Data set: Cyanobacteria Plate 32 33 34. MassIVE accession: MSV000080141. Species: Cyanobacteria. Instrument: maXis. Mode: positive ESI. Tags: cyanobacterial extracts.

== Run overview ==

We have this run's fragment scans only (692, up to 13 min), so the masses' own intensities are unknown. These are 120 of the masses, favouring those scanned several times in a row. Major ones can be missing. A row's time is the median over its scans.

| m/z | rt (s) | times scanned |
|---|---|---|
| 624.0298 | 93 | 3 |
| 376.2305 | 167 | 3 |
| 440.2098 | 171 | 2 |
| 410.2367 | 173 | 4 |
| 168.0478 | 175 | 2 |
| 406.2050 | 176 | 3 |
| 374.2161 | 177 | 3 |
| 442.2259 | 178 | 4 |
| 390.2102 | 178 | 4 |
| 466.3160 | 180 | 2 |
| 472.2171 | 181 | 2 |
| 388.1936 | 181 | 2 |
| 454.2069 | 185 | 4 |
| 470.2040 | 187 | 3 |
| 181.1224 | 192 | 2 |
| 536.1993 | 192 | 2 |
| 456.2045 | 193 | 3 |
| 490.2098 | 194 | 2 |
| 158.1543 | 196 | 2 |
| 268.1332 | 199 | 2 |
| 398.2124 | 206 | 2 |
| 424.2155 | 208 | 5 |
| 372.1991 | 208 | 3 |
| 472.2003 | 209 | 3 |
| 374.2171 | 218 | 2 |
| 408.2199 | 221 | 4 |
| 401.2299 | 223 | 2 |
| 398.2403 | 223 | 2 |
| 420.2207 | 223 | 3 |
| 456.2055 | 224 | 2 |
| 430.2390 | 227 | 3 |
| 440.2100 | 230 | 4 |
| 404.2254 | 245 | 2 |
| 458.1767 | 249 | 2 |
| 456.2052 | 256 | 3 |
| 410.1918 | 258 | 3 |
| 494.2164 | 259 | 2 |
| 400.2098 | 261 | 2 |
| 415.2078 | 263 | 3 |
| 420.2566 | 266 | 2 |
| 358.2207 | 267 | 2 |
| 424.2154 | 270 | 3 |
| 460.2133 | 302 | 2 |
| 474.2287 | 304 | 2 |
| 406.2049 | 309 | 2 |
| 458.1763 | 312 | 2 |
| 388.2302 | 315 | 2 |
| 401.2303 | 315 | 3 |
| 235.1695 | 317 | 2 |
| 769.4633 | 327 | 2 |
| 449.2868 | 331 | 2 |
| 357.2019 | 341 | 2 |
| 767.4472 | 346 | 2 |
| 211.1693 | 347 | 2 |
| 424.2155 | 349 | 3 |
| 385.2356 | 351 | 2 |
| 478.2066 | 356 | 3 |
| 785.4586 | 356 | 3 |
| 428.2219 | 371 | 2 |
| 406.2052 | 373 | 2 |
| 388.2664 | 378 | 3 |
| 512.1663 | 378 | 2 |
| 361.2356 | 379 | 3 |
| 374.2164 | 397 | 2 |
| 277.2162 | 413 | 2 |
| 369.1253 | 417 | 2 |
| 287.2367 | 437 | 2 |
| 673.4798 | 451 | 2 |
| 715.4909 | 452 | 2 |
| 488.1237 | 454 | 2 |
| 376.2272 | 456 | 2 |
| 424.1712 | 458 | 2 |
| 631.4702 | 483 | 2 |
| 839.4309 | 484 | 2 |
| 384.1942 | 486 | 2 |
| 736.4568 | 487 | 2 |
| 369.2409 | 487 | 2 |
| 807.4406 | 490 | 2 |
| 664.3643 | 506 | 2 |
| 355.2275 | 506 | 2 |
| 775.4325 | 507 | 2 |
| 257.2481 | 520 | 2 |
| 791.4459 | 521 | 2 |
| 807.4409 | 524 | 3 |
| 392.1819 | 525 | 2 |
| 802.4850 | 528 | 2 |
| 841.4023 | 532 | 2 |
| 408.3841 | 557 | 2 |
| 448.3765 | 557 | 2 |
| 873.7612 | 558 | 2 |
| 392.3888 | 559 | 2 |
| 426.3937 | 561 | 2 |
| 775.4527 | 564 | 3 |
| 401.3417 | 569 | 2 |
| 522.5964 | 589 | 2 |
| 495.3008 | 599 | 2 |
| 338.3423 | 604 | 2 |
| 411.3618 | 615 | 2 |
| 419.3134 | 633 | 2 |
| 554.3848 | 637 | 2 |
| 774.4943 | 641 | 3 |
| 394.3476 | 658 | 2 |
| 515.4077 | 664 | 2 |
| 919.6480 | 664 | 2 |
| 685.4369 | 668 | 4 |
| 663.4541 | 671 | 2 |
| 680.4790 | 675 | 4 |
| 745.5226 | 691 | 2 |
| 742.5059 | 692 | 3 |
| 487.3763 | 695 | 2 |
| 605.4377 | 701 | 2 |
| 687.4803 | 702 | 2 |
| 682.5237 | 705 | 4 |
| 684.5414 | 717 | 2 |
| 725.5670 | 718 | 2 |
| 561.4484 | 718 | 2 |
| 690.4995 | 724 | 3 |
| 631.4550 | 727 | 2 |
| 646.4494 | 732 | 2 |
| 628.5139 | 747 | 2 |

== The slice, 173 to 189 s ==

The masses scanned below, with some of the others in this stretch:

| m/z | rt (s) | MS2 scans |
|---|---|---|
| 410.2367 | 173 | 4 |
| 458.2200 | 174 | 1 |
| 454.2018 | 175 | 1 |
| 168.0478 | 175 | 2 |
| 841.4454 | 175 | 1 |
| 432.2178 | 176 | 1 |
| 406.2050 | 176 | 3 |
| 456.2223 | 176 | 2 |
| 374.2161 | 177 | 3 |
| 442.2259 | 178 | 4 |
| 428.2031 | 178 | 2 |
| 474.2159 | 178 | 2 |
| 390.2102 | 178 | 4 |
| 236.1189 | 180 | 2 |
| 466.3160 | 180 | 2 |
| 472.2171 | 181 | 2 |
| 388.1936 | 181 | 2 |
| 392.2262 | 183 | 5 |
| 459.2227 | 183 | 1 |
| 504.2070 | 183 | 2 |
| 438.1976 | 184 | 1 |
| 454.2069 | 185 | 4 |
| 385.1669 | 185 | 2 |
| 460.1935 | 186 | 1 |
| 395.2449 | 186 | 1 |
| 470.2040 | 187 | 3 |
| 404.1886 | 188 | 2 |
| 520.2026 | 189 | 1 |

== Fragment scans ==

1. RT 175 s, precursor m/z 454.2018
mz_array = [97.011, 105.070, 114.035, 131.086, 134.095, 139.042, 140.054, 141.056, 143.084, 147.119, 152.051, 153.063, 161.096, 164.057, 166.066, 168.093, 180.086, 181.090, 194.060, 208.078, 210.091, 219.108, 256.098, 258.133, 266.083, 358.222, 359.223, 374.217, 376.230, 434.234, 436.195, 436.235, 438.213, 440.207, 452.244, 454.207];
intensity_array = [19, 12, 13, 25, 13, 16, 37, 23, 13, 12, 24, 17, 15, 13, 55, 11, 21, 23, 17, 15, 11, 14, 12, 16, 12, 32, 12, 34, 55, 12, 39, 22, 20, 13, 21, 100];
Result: Fragments with one fitting formula: 131.086 C10H11+, 105.070 C8H9+.

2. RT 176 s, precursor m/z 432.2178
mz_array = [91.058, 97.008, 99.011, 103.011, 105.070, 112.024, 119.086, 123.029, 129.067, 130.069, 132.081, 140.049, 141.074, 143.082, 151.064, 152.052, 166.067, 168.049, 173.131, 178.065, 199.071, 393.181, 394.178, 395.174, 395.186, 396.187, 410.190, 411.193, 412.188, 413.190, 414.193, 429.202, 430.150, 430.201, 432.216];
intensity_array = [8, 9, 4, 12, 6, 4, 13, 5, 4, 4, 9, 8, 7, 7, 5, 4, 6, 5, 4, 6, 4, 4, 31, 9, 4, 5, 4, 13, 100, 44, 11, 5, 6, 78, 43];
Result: Tentative composition C22H35NNaO4S+. This ion alone may not settle the call.

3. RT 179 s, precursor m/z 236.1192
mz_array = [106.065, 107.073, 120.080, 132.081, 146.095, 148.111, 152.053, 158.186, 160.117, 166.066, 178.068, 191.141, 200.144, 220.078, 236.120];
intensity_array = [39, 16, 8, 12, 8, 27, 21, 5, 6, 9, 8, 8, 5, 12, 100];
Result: Fragments with one fitting formula: 132.081 C9H10N+, 120.080 C8H10N+, 106.065 C7H8N+. Often a marker: 120.080 (phenylalanine immonium); isomers are possible.

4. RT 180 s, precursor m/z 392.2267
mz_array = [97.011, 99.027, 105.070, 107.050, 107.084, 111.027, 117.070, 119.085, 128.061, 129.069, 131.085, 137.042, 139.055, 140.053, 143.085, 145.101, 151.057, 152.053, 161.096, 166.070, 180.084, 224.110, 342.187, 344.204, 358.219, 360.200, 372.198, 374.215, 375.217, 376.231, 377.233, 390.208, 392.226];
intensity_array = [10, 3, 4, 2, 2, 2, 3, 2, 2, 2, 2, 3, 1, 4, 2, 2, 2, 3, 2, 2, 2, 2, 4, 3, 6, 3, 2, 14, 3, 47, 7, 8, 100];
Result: Tentative composition C22H34NO3S+.

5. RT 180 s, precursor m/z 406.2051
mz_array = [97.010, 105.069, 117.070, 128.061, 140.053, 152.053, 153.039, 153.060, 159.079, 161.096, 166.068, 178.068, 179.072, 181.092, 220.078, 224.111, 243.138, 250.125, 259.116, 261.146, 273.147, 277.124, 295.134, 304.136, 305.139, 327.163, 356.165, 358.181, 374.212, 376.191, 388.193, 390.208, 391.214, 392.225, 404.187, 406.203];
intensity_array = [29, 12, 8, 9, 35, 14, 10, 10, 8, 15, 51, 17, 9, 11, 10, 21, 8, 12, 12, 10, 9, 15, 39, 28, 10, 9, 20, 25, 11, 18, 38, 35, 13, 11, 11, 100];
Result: Tentative composition C22H32NO4S+. Estimated probability 0.57.
Peaks: 406.203 C22H32NO4S+ (precursor); 388.193 C22H30NO3S+ (H2O lost); 358.181 C21H28NO2S+ (CH4O2 lost); 356.165 C21H26NO2S+; 327.163 C17H27O4S+ (C5H5N lost); 304.136 C17H22NO2S+ (C5H10O2 lost); 273.147 C17H21O3+ (C5H11NOS lost); 259.116 C16H19OS+ (C6H13NO3 lost); 250.125 C14H20NOS+ (C8H12O3 lost); 243.138 C16H19O2+ (C6H13NO2S lost); 224.111 C12H18NOS+ (C10H14O3 lost); 220.078 C12H14NOS+ (C10H18O3 lost); 181.092 C10H15NS+•; 178.068 C10H12NS+; 166.068 C9H12NS+; 161.096 C11H13O+; 159.079 C11H11O+; 153.060 C8H11NS+•; 152.053 C8H10NS+; 140.053 C7H10NS+; 128.061 C10H8+•; 117.070 C9H9+; 105.069 C8H9+; 97.010 C5H5S+

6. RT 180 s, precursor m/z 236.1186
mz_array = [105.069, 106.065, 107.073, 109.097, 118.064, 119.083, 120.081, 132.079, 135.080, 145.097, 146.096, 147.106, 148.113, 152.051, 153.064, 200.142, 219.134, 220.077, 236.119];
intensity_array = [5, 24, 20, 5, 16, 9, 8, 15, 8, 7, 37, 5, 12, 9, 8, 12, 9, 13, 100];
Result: Candidate ion formulas, none certain: C15H14N3+ 0.82. Top candidate: [M+H]+ of C15H13N3. If C15H14N3+: fragment formulas: 120.081 C8H10N+, 118.064 C8H8N+, 106.065 C7H8N+, 105.069 C8H9+.

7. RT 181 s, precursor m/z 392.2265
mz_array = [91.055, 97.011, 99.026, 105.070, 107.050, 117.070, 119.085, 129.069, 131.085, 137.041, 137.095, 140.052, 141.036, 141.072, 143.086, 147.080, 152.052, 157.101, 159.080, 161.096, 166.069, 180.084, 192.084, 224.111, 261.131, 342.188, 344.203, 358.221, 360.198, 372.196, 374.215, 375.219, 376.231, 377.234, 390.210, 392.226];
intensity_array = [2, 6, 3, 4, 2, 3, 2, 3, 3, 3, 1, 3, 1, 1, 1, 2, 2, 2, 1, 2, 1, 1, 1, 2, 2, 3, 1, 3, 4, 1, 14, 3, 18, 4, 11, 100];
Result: Tentative composition C22H34NO3S+. Estimated probability 0.56.
Peaks: 392.226 C22H34NO3S+ (precursor); 374.215 C22H32NO2S+ (H2O lost); 360.198 C21H30NO2S+ (CH4O lost); 344.203 C21H30NOS+ (CH4O2 lost); 342.188 C21H28NOS+; 261.131 C16H21OS+ (C6H13NO2 lost); 224.111 C12H18NOS+ (C10H16O2 lost); 192.084 C11H14NS+; 180.084 C10H14NS+; 166.069 C9H12NS+; 161.096 C11H13O+; 159.080 C11H11O+; 157.101 C12H13+; 152.052 C8H10NS+; 147.080 C10H11O+; 143.086 C11H11+; 141.036 C7H9OS+; 137.041 C8H9S+; 131.085 C10H11+; 129.069 C10H9+; 119.085 C9H11+; 117.070 C9H9+; 107.050 C7H7O+; 105.070 C8H9+; 99.026 C5H7S+; 97.011 C5H5S+; 91.055 C7H7+

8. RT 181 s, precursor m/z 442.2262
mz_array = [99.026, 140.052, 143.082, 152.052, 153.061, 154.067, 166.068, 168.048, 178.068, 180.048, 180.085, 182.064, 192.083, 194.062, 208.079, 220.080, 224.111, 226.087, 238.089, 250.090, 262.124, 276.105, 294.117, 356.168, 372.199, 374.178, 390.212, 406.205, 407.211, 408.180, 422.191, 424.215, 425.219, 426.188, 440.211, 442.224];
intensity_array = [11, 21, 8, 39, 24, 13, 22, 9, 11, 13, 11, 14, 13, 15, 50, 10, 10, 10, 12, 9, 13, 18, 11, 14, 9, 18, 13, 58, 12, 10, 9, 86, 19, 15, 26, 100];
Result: Losses from the precursor: H2O to 424.215, 2 H2O to 406.205. Candidate ion formulas, none certain: C22H36NO6S+ 0.85. If C22H36NO6S+: peaks explained: 424.215 C22H34NO5S+, 406.205 C22H32NO4S+, 374.178 C21H28NO3S+, 356.168 C21H26NO2S+, 294.117 C15H20NO3S+, 250.090 C13H16NO2S+, 238.089 C12H16NO2S+, 226.087 C14H12NO2+, 224.111 C12H18NOS+, 208.079 C11H14NOS+, 194.062 C10H12NOS+, 192.083 C11H14NS+, 182.064 C9H12NOS+, 180.085 C10H14NS+, 180.048 C9H10NOS+, 178.068 C10H12NS+, 168.048 C8H10NOS+, 166.068 C9H12NS+, 154.067 C8H12NS+, 152.052 C8H10NS+, 140.052 C7H10NS+, 99.026 C5H7S+.

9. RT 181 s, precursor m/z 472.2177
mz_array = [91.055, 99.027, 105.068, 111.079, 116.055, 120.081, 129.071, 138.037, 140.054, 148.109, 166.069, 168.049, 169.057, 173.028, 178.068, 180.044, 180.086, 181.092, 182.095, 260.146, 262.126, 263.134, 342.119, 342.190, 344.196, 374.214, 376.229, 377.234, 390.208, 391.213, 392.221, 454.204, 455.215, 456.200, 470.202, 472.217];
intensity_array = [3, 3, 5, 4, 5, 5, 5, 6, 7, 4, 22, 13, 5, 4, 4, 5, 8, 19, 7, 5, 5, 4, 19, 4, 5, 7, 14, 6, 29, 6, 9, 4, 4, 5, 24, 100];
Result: Fragments with one fitting formula: 129.071 C10H9+, 120.081 C8H10N+, 91.055 C7H7+. Often a marker: 120.081 (phenylalanine immonium); isomers are possible.

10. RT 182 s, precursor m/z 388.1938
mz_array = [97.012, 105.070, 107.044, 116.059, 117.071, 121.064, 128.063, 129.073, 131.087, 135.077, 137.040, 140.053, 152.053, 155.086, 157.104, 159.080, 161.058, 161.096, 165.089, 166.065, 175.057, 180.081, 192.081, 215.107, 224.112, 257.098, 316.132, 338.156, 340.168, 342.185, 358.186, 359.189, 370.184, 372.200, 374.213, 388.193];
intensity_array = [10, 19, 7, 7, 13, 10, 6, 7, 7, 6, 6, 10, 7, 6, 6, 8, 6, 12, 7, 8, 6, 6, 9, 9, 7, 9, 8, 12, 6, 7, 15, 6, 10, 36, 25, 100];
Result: Losses from the precursor: H2O to 370.184. Fragments with one fitting formula: 155.086 C12H11+, 105.070 C8H9+.

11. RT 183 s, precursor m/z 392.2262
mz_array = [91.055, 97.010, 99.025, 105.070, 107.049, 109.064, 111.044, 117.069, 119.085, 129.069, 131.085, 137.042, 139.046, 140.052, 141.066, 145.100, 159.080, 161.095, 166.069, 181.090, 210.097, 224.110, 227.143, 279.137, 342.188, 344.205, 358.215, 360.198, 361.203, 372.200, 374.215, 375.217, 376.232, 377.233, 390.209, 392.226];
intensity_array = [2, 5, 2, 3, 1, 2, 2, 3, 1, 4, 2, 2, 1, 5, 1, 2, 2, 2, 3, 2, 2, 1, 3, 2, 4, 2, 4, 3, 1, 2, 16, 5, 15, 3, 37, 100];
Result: Tentative composition C22H34NO3S+.

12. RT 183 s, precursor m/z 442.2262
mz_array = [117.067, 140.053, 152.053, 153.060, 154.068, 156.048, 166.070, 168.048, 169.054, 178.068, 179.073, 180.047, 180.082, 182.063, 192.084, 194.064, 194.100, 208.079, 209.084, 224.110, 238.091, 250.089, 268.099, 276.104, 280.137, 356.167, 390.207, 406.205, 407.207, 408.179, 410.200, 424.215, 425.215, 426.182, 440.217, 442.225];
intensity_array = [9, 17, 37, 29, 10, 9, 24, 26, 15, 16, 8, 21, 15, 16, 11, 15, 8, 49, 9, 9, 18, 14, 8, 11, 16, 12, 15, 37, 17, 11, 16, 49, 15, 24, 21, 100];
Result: Losses from the precursor: H2O to 424.215, CH4O to 410.200, 2 H2O to 406.205. Candidate ion formulas, none certain: C22H36NO6S+ 0.53. If C22H36NO6S+: fragment formulas: 424.215 C22H34NO5S+, 410.200 C21H32NO5S+, 406.205 C22H32NO4S+, 356.167 C21H26NO2S+, 280.137 C15H22NO2S+, 268.099 C13H18NO3S+, 250.089 C13H16NO2S+, 224.110 C12H18NOS+, 208.079 C11H14NOS+, 194.100 C11H16NS+, 194.064 C10H12NOS+, 192.084 C11H14NS+, 182.063 C9H12NOS+, 180.047 C9H10NOS+, 179.073 C7H15O3S+, 178.068 C10H12NS+, 169.054 C5H13O4S+, 168.048 C8H10NOS+, 166.070 C9H12NS+, 156.048 C7H10NOS+, 154.068 C8H12NS+, 152.053 C8H10NS+, 140.053 C7H10NS+.

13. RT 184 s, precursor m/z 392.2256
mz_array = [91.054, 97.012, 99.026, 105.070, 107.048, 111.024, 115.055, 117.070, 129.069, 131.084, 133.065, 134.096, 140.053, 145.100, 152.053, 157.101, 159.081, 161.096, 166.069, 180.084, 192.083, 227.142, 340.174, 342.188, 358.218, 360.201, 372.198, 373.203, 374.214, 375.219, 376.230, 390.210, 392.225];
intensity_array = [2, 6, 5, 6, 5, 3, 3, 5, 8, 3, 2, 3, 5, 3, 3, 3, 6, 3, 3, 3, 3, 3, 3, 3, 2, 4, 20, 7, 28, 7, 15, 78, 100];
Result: Tentative composition C22H34NO3S+.

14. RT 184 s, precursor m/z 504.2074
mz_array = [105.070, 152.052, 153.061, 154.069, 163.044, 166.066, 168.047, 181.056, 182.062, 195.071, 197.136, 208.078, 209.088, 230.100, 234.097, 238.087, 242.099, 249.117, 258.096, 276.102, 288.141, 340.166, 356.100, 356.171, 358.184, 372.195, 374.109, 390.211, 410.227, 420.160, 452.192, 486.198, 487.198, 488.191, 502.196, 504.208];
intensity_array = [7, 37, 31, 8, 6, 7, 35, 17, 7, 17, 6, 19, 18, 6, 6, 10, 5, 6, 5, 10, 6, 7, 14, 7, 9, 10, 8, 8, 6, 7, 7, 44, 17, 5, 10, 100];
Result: Losses from the precursor: H2O to 486.198. Fragments with one fitting formula: 105.070 C8H9+.

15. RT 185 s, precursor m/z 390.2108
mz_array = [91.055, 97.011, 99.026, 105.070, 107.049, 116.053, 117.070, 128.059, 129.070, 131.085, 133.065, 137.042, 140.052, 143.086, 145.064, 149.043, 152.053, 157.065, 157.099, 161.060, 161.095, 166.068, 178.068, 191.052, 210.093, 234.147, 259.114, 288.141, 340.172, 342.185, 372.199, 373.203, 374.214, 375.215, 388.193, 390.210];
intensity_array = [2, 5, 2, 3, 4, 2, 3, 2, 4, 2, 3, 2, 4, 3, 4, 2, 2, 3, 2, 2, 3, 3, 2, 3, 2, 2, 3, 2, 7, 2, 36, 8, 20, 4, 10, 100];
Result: Tentative composition C22H32NO3S+. Estimated probability 0.63.
Peaks: 390.210 C22H32NO3S+ (precursor); 372.199 C22H30NO2S+ (H2O lost); 340.172 C21H26NOS+; 288.141 C17H22NOS+ (C5H10O2 lost); 259.114 C16H19OS+ (C6H13NO2 lost); 234.147 C14H20NO2+ (C8H12OS lost); 210.093 C11H16NOS+ (C11H16O2 lost); 191.052 C11H11OS+ (C11H21NO2 lost); 178.068 C10H12NS+; 166.068 C9H12NS+; 161.095 C11H13O+; 161.060 C10H9O2+; 157.065 C11H9O+; 152.053 C8H10NS+; 145.064 C10H9O+; 143.086 C11H11+; 140.052 C7H10NS+; 137.042 C8H9S+; 133.065 C9H9O+; 131.085 C10H11+; 129.070 C10H9+; 117.070 C9H9+; 116.053 C5H10NS+; 107.049 C7H7O+; 105.070 C8H9+; 99.026 C5H7S+; 97.011 C5H5S+; 91.055 C7H7+

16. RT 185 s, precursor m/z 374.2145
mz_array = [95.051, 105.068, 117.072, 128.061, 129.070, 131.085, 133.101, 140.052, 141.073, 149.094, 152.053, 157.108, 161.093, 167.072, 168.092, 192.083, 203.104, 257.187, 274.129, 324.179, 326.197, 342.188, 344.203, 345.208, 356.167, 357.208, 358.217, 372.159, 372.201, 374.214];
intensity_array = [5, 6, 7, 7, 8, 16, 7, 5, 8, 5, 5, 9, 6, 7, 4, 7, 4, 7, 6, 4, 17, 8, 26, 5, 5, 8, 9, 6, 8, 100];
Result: Losses from the precursor: CH2O to 344.203, CH4O to 342.188. Fragments with one fitting formula: 157.108 C6H13N4O+, 133.101 C10H13+, 131.085 C10H11+, 129.070 C10H9+.

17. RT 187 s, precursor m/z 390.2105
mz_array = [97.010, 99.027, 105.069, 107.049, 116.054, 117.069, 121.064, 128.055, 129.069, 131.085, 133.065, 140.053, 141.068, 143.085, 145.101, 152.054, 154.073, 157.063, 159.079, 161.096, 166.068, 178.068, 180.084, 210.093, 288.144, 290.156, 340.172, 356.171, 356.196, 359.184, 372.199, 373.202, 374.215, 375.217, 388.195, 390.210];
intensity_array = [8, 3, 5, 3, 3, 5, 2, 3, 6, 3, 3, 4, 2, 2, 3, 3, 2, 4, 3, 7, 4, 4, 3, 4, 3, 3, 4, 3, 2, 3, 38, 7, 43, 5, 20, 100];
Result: Tentative composition C22H32NO3S+.

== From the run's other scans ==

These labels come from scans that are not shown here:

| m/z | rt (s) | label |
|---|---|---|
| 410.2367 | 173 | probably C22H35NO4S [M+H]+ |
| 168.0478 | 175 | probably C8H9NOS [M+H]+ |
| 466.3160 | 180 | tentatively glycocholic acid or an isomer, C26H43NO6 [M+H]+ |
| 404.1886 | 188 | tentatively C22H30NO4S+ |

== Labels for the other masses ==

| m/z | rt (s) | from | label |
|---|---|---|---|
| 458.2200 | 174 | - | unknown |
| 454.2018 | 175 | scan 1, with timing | probably [M+2Na-H]+ of the molecule that gives 410.2367 (C22H35NO4S) |
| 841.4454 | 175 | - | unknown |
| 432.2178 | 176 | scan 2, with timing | probably [M+Na]+ of the molecule that gives 410.2367 (C22H35NO4S) |
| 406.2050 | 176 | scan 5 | tentatively C22H32NO4S+ |
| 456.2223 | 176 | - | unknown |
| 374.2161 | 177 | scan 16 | unknown |
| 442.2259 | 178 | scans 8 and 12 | unknown |
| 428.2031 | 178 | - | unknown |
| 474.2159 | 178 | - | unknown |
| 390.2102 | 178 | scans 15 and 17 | tentatively C22H32NO3S+ |
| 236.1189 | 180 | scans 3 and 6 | unknown |
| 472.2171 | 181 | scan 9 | unknown |
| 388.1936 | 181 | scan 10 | unknown |
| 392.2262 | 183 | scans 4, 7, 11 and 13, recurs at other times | tentatively C22H34NO3S+ (perhaps background, or a peak's tail) |
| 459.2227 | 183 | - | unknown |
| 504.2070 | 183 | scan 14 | unknown |
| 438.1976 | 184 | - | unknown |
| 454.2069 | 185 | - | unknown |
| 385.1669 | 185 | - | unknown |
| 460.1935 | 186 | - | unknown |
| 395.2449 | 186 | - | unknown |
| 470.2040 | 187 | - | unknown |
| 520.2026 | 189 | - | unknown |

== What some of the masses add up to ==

- At 173 s, 3 masses probably come from one molecule, C22H35NO4S: 410.2367 [M+H]+, 432.2178 [M+Na]+ and 454.2018 [M+2Na-H]+.